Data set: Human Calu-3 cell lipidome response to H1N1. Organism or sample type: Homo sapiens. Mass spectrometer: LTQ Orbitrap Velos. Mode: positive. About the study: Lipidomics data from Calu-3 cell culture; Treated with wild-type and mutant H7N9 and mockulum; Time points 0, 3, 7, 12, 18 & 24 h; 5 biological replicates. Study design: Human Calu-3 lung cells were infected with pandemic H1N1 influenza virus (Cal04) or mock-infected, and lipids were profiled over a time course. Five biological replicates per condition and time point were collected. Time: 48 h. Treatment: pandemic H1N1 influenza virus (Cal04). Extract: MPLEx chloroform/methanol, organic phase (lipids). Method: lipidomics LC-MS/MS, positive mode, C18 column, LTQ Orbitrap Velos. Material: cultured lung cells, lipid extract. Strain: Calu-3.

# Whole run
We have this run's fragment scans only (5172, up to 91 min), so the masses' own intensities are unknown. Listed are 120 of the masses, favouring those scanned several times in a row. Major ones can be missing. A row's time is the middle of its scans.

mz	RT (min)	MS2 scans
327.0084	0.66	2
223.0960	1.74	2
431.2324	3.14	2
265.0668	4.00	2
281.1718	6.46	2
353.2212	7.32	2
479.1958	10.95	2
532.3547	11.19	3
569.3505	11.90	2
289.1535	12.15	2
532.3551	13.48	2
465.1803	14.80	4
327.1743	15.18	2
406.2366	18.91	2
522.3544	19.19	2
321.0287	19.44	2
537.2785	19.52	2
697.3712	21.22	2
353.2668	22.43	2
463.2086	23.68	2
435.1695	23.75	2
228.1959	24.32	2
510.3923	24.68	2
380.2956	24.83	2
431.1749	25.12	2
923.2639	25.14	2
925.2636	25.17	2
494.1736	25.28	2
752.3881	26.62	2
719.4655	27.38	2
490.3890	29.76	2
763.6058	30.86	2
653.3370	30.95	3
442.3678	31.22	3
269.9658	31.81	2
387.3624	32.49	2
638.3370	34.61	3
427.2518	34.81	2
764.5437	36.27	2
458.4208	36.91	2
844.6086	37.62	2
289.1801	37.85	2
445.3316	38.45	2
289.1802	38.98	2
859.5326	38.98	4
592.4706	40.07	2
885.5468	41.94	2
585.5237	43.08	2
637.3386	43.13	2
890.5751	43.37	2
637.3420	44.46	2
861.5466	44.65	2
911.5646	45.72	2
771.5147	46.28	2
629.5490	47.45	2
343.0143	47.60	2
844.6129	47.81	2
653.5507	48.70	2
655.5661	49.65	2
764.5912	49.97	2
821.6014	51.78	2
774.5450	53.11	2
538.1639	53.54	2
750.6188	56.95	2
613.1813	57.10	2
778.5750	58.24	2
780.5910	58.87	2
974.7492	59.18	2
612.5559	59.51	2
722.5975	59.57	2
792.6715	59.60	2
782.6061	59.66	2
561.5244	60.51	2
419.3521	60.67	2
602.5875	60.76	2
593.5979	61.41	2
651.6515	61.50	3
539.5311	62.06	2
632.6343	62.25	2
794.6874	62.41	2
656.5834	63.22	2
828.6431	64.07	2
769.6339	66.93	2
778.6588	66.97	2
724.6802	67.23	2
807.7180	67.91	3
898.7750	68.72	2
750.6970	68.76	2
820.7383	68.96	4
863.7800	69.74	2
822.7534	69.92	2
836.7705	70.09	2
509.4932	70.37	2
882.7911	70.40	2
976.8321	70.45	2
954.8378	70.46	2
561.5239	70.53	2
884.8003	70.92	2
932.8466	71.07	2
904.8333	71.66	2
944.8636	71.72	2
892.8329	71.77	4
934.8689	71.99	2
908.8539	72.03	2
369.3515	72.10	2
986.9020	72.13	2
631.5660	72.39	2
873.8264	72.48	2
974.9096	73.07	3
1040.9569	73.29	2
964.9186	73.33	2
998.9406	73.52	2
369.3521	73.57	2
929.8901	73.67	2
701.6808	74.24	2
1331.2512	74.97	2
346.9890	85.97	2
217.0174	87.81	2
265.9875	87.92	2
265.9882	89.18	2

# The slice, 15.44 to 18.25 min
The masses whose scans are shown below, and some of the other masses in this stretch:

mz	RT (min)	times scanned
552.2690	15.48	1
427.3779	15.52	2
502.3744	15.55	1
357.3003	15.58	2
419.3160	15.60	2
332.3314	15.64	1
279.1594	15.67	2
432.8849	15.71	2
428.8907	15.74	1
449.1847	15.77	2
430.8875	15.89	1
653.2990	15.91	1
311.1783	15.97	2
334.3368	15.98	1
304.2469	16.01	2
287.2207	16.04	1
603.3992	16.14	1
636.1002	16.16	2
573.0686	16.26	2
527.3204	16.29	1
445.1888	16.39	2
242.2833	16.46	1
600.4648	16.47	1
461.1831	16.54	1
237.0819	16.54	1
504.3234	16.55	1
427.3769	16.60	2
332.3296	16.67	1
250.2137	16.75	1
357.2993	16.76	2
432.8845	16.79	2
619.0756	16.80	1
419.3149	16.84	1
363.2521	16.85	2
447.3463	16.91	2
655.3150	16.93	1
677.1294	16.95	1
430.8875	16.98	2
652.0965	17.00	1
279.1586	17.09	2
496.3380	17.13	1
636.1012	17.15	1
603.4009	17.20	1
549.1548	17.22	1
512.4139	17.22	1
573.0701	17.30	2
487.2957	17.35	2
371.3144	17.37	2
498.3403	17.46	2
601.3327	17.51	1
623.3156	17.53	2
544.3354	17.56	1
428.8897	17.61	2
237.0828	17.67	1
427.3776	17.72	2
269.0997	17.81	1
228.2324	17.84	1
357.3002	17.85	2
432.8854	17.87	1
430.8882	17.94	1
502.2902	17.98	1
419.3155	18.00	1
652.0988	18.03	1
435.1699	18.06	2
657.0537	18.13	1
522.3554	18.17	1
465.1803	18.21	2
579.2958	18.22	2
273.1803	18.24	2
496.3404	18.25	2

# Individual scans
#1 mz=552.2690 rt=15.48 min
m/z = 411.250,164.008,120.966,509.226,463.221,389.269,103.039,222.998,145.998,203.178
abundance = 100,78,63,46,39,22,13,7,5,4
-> C26H44NNaO8P+; most likely C26H44NO8P as [M+Na]+. No structure assigned. Class: Glycerophospholipids.
Structure candidates for C26H44NO8P [M+Na]+, most likely first: CCCCCC=CCC=CCC=CCC=CCCCC(=O)OC(COC=O)COP(=O)(O)OCCN (in silico) 0.14; CCCCCC=CCC=CCC=CCC=CCCCC(=O)OCC(COP(=O)(O)OCCN)OC=O (in silico) 0.06; none of these 0.80
Peak assignments: 103.039: C4H7O3+; 145.998: C2H6NNaO3P+; 164.008: C2H8NNaO4P+; 222.998: C4H9NaO7P+; 389.269: C24H37O4+; 411.250: C24H36NaO4+; 463.221: C23H37NaO6P+ (C3H7NO2 lost); 509.226: C24H39NaO8P+ (C2H5N lost)

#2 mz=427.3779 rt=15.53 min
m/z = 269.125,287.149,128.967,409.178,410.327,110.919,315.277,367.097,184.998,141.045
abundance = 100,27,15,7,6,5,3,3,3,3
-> Composition C26H51O4+; not identified further. This scan alone may not settle the call. Much of the strong signal is not assigned to this ion.

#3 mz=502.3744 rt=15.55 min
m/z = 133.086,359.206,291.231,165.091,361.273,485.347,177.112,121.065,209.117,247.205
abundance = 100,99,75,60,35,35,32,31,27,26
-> [M+NH4]+ of C27H48O7; a weak lead is CCCCCCCCCc1ccc(OCCOCCOCCOCCOCCOCCO)cc1 or something close to it.
Structure candidates for C27H48O7 [M+NH4]+, most likely first: CCCCCCCCCc1ccc(OCCOCCOCCOCCOCCOCCO)cc1 0.21; CCCCCCC(C)(C)c1ccc(OCCOCCOCCOCCOCCOCCO)cc1 0.09; none of these 0.70
Peak assignments: 121.065: C8H9O+; 165.091: C10H13O2+; 209.117: C12H17O3+; 247.205: C17H27O+; 359.206: C18H31O7+; 485.347: C27H49O7+ (NH3 lost)

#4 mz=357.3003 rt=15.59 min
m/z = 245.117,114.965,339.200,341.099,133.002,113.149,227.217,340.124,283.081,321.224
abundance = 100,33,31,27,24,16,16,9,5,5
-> Composition C21H41O4+; not identified further. This scan alone may not settle the call. Much of the strong signal is not assigned to this ion.

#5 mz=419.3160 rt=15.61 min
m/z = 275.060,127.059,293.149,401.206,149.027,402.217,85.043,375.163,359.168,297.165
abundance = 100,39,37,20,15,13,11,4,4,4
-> Composition C26H43O4+; not identified further. This scan alone may not settle the call. Much of the strong signal is not assigned to this ion.

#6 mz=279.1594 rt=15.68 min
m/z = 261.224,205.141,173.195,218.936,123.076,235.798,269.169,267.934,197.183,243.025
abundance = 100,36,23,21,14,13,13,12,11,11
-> Composition C16H23O4+; not identified further. This scan alone may not settle the call.

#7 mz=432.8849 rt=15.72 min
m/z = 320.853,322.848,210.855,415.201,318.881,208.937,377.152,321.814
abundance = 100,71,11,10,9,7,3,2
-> Likely inorganic or metal-containing ion. This scan alone may not settle the call.

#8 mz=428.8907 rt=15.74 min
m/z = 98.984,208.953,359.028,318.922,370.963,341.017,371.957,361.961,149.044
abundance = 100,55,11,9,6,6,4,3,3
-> [M+H]+ of C9H15Cl6O4P; probably Tris(1,3-dichloro-2-propyl) phosphate, O=P(OC(CCl)CCl)(OC(CCl)CCl)OC(CCl)CCl or a near isomer. Class: Organic phosphoric acids and derivatives.
Structure candidates for C9H15Cl6O4P [M+H]+, most likely first: Tris(1,3-dichloro-2-propyl) phosphate, O=P(OC(CCl)CCl)(OC(CCl)CCl)OC(CCl)CCl 0.40; none of these 0.60
Peak assignments: 208.953: C3H8Cl2O4P+

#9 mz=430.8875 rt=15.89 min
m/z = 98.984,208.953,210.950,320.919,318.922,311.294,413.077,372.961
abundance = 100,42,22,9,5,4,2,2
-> Likely inorganic or metal-containing ion.

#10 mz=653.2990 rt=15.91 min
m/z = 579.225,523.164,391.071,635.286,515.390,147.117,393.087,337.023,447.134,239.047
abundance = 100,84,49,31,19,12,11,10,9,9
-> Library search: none. No formula scored well. Mass differences fit H2O to 635.286. Small ions: 147.117 C11H15+.

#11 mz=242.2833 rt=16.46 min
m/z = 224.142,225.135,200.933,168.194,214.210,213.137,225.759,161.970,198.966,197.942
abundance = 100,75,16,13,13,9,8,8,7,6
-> Composition C16H36N+; not identified further. This scan alone may not settle the call.

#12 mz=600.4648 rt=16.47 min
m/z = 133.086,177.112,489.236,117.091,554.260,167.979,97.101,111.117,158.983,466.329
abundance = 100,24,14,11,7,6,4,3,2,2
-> [M+NH4]+ of C30H62O10; probably Polidocanol, CCCCCCCCCCCCOCCOCCOCCOCCOCCOCCOCCOCCOCCO or a near isomer. Class: Organooxygen compounds.
Peak assignments: 97.101: C7H13+; 117.091: C6H13O2+; 133.086: C6H13O3+; 177.112: C8H17O4+

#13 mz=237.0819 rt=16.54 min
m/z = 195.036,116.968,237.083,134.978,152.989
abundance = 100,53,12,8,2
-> Likely inorganic or metal-containing ion.

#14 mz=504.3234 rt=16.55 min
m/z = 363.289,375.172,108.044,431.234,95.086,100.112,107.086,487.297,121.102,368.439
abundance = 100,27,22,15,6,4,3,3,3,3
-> Tentative composition C29H47NO4P+. This scan alone may not settle the call.

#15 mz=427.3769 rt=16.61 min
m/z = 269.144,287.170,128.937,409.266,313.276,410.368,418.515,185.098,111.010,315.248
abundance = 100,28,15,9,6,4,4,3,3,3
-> Composition C26H51O4+; not identified further. This scan alone may not settle the call. Much of the strong signal is not assigned to this ion.

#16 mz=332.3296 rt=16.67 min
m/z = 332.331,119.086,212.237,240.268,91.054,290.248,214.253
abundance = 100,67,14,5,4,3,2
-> [M]+ of C23H42N; a weak lead is dodecyl-[(4-ethylphenyl)methyl]-dimethylazanium, CCCCCCCCCCCC[N+](C)(C)Cc1ccc(CC)cc1 or something close to it. This scan alone may not settle the call.
Peak assignments: 91.054: C7H7+; 119.086: C9H11+; 212.237: C14H30N+; 240.268: C16H34N+ (C7H8 lost); 332.331: precursor

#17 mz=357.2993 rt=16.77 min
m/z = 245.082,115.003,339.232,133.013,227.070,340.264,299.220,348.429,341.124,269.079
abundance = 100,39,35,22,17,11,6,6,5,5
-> Tentative composition C21H41O4+. This scan alone may not settle the call. Much of the strong signal is not assigned to this ion.

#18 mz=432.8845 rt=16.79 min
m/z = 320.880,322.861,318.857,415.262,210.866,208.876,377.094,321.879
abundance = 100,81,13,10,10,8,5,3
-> Likely inorganic or metal-containing ion. This scan alone may not settle the call.

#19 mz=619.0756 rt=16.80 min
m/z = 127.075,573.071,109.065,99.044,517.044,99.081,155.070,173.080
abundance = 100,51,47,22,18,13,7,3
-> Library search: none. Formula candidates: C23H23O20+ 0.35; C18H23N2O22+ 0.23; C21H24NaO20+ 0.22. Mass differences fit CH2O2 to 573.071. Small ions: 109.065 C7H9O+, 99.081 C6H11O+, 99.044 C5H7O2+.

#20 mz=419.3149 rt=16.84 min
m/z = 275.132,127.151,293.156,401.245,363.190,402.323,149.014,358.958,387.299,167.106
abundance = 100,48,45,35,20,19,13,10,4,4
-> Tentative composition C26H43O4+. This scan alone may not settle the call. Much of the strong signal is not assigned to this ion.

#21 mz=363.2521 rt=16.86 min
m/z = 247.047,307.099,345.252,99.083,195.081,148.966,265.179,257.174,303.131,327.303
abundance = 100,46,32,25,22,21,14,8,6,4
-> Tentative composition C22H35O4+. This scan alone may not settle the call. Much of the strong signal is not assigned to this ion.

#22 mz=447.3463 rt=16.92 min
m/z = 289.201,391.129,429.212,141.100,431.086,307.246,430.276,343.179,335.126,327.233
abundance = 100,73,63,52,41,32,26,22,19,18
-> Tentative composition C28H47O4+. This scan alone may not settle the call. Much of the strong signal is not assigned to this ion.

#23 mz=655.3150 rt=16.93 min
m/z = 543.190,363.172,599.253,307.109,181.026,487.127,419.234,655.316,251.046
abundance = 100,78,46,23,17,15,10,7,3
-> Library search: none. Formula candidates: C40H44N2NaO5+ 0.51. The first would be C40H44N2O5 as [M+Na]+. Under C40H44N2NaO5+: assigned ions: 599.253 C36H36N2NaO5+, 543.190 C32H28N2NaO5+, 487.127 C28H20N2NaO5+, 181.026 C10H6NaO2+. Mass differences fit C4H8 to 599.253.

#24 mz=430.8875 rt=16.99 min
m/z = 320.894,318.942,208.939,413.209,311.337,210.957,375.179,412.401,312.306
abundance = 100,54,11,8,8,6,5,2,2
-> Likely inorganic or metal-containing ion.

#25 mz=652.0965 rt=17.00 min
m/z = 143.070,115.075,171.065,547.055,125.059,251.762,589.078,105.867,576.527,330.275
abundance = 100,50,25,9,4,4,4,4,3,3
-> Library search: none. Formula candidates: C21H27NNaO21+ 0.15. Small ions: 115.075 C6H11O2+.

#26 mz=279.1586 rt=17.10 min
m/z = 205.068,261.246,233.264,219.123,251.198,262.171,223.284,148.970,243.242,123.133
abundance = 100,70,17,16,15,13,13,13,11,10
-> Composition C16H23O4+; not identified further. This scan alone may not settle the call. Much of the strong signal is not assigned to this ion.

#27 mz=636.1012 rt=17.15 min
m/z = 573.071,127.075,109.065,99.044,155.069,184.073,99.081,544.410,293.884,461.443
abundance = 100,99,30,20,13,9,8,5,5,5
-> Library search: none. No formula scored well. Small ions: 109.065 C7H9O+, 99.081 C6H11O+.

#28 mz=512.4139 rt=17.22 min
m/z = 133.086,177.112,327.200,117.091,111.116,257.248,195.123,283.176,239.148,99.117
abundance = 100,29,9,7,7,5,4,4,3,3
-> C26H58NO8+; most likely C26H54O8 as [M+NH4]+. No structure assigned. Class: Organooxygen compounds.
Structure candidates for C26H54O8 [M+NH4]+, most likely first: Dodecylheptaglycol, CCCCCCCCCCCCOCCOCCOCCOCCOCCOCCOCCO 0.38; CCCCCCCCCCC(C)OCCOCCOCCOCCOCCOCCOCCO (in silico) 0.04; CCCCCCCC(CCCC)OCCOCCOCCOCCOCCOCCOCCO 0.04; none of these 0.54
Peak assignments: 111.116: C8H15+; 117.091: C6H13O2+; 133.086: C6H13O3+; 177.112: C8H17O4+; 195.123: C8H19O5+; 257.248: C16H33O2+; 327.200: C14H31O8+

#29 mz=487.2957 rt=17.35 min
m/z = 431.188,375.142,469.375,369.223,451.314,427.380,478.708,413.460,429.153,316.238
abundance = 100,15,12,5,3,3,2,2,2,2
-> Composition C29H44O4P+; not identified further. This scan alone may not settle the call. Much of the strong signal is not assigned to this ion.

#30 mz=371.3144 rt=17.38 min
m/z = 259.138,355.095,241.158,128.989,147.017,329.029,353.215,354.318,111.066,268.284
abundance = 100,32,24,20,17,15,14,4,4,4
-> Tentative composition C22H43O4+. This scan alone may not settle the call. Much of the strong signal is not assigned to this ion.

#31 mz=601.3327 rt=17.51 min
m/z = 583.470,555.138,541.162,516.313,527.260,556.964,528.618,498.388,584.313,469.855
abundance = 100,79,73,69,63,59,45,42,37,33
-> Composition C27H54O12P+; not identified further. Another ion of the same compound would help confirm this.

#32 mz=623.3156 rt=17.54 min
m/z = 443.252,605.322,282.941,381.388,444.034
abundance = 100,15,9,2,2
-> Tentatively the lipid LPI 18:0 (C27H53O12P, [M+Na]+). This scan alone may not settle the call.
Peak assignments: 443.252: C21H41NaO6P+

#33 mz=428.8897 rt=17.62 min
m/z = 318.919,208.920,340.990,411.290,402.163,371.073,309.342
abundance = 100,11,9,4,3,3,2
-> Composition C9H16Cl6O4P+; not identified further. This scan alone may not settle the call.

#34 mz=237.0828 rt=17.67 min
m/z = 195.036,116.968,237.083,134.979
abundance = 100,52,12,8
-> Likely inorganic or metal-containing ion.

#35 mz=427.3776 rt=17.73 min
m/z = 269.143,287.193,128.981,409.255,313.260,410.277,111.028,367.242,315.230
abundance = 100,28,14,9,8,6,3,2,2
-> Composition C26H51O4+; not identified further. This scan alone may not settle the call. Much of the strong signal is not assigned to this ion.

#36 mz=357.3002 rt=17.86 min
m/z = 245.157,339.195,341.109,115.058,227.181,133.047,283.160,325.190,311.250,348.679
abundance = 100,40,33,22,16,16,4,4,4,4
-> Composition C21H41O4+; not identified further. This scan alone may not settle the call. Much of the strong signal is not assigned to this ion.

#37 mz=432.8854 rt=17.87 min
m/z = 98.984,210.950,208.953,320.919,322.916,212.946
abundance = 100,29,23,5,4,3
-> Likely inorganic or metal-containing ion.

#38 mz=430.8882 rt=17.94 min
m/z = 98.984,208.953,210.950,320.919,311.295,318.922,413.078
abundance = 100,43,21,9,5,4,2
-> Likely inorganic or metal-containing ion.

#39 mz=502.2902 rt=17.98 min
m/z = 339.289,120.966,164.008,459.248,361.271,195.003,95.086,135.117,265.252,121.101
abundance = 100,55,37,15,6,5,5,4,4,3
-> C23H46NNaO7P+; most likely C23H46NO7P as [M+Na]+. No structure assigned. Class: Glycerophospholipids.
Peak assignments: 95.086: C7H11+; 164.008: C2H8NNaO4P+; 195.003: C3H9NaO6P+; 339.289: C21H39O3+; 361.271: C21H38NaO3+; 459.248: C21H41NaO7P+ (C2H5N lost)

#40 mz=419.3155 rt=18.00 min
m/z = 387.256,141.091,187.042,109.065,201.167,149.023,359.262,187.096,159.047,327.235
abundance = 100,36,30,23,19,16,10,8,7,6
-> Tentative composition C26H43O4+. This scan alone may not settle the call. Much of the strong signal is not assigned to this ion.

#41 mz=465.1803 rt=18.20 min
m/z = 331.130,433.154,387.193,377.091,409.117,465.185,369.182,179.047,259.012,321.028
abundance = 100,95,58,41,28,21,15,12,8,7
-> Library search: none. Formula candidates: C20H35O8P2+ 0.59. The first would be C20H34O8P2 as [M+H]+. Under C20H35O8P2+: peaks explained: 433.154 C19H31O7P2+, 409.117 C16H27O8P2+, 377.091 C15H23O7P2+, 369.182 C19H30O5P+, 321.028 C11H15O7P2+, 259.012 C6H13O7P2+, 179.047 C6H12O4P+. Mass differences fit CH4O to 433.154, C4H8 to 409.117.

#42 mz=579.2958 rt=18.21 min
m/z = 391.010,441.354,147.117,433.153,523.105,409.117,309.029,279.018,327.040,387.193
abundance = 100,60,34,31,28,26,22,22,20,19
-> Tentative composition C32H44NaO8+. Another ion of the same compound would help confirm this. Much of the strong signal is not assigned to this ion.

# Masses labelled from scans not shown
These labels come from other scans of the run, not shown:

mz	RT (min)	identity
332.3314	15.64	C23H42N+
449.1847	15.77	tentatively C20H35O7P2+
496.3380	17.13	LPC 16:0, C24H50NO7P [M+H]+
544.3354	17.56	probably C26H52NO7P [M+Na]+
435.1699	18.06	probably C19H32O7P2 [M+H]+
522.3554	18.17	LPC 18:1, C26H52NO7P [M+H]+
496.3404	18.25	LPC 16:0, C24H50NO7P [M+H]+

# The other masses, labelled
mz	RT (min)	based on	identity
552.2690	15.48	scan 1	probably C26H44NO8P [M+Na]+
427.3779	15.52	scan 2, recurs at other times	probably C26H51O4+ (the spectrum may be mixed) (perhaps background, or a peak's tail)
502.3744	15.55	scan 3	tentatively CCCCCCCCCc1ccc(OCCOCCOCCOCCOCCOCCO)cc1 or an isomer, C27H48O7 [M+NH4]+, usually a lab contaminant
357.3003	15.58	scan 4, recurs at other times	probably C21H41O4+ (the spectrum may be mixed) (perhaps background, or a peak's tail)
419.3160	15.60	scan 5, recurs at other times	probably C26H43O4+ (the spectrum may be mixed) (perhaps background, or a peak's tail)
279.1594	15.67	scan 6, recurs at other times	probably C16H23O4+ (perhaps background, or a peak's tail)
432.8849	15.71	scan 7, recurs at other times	probably an inorganic or metal-containing ion (perhaps background, or a peak's tail)
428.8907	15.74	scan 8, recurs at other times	likely Tris(1,3-dichloro-2-propyl) phosphate or an isomer, C9H15Cl6O4P [M+H]+, usually a lab contaminant (perhaps background, or a peak's tail)
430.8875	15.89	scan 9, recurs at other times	probably an inorganic or metal-containing ion (perhaps background, or a peak's tail)
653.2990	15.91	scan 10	unlabelled
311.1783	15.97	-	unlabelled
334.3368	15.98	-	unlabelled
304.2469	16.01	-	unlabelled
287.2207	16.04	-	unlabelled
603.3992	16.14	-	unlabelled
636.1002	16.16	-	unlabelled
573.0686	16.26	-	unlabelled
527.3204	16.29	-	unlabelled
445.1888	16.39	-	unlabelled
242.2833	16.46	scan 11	probably C16H36N+
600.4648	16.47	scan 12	likely Polidocanol or an isomer, C30H62O10 [M+NH4]+, usually a lab contaminant
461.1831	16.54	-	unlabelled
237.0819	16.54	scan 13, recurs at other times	probably an inorganic or metal-containing ion (perhaps background, or a peak's tail)
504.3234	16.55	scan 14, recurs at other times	tentatively C29H47NO4P+ (perhaps background, or a peak's tail)
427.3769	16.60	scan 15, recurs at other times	probably C26H51O4+ (the spectrum may be mixed) (perhaps background, or a peak's tail)
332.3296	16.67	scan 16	tentatively dodecyl-[(4-ethylphenyl)methyl]-dimethylazanium or an isomer, C23H42N [M]+, usually a lab contaminant
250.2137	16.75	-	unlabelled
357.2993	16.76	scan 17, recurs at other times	tentatively C21H41O4+ (the spectrum may be mixed) (perhaps background, or a peak's tail)
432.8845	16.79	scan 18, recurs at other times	probably an inorganic or metal-containing ion (perhaps background, or a peak's tail)
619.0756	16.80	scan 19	unlabelled
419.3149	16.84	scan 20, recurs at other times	tentatively C26H43O4+ (the spectrum may be mixed) (perhaps background, or a peak's tail)
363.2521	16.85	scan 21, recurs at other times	tentatively C22H35O4+ (the spectrum may be mixed) (perhaps background, or a peak's tail)
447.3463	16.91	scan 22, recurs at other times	tentatively C28H47O4+ (the spectrum may be mixed) (perhaps background, or a peak's tail)
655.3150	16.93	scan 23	unlabelled
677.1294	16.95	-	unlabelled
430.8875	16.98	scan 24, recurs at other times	probably an inorganic or metal-containing ion (perhaps background, or a peak's tail)
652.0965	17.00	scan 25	unlabelled
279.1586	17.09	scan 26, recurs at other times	probably C16H23O4+ (the spectrum may be mixed) (perhaps background, or a peak's tail)
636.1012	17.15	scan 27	unlabelled
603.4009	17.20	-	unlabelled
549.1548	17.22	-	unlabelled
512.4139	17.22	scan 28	probably C26H54O8 [M+NH4]+
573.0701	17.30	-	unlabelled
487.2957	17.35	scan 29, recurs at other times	probably C29H44O4P+ (the spectrum may be mixed) (perhaps background, or a peak's tail)
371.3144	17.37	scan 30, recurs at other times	tentatively C22H43O4+ (the spectrum may be mixed) (perhaps background, or a peak's tail)
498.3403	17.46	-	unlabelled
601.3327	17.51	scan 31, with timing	probably [M+H]+ of the molecule that gives 623.3156 (tentatively LPI 18:0)
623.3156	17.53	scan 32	tentatively LPI 18:0, C27H53O12P [M+Na]+
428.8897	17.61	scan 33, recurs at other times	probably C9H16Cl6O4P+ (perhaps background, or a peak's tail)
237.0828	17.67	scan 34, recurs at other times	probably an inorganic or metal-containing ion (perhaps background, or a peak's tail)
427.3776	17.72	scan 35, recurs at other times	probably C26H51O4+ (the spectrum may be mixed) (perhaps background, or a peak's tail)
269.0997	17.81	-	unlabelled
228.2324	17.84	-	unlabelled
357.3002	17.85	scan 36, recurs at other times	probably C21H41O4+ (the spectrum may be mixed) (perhaps background, or a peak's tail)
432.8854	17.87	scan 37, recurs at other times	probably an inorganic or metal-containing ion (perhaps background, or a peak's tail)
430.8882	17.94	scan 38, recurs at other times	probably an inorganic or metal-containing ion (perhaps background, or a peak's tail)
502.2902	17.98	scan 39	probably C23H46NO7P [M+Na]+
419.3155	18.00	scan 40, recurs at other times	tentatively C26H43O4+ (the spectrum may be mixed) (perhaps background, or a peak's tail)
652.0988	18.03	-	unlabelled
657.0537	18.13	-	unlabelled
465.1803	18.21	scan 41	unlabelled
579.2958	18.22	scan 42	tentatively C32H44NaO8+ (the spectrum may be mixed)
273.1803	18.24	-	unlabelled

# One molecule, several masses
- At 17.53 min, 2 masses probably come from one molecule, tentatively LPI 18:0 (C27H53O12P): 623.3156 [M+Na]+ and 601.3327 [M+H]+.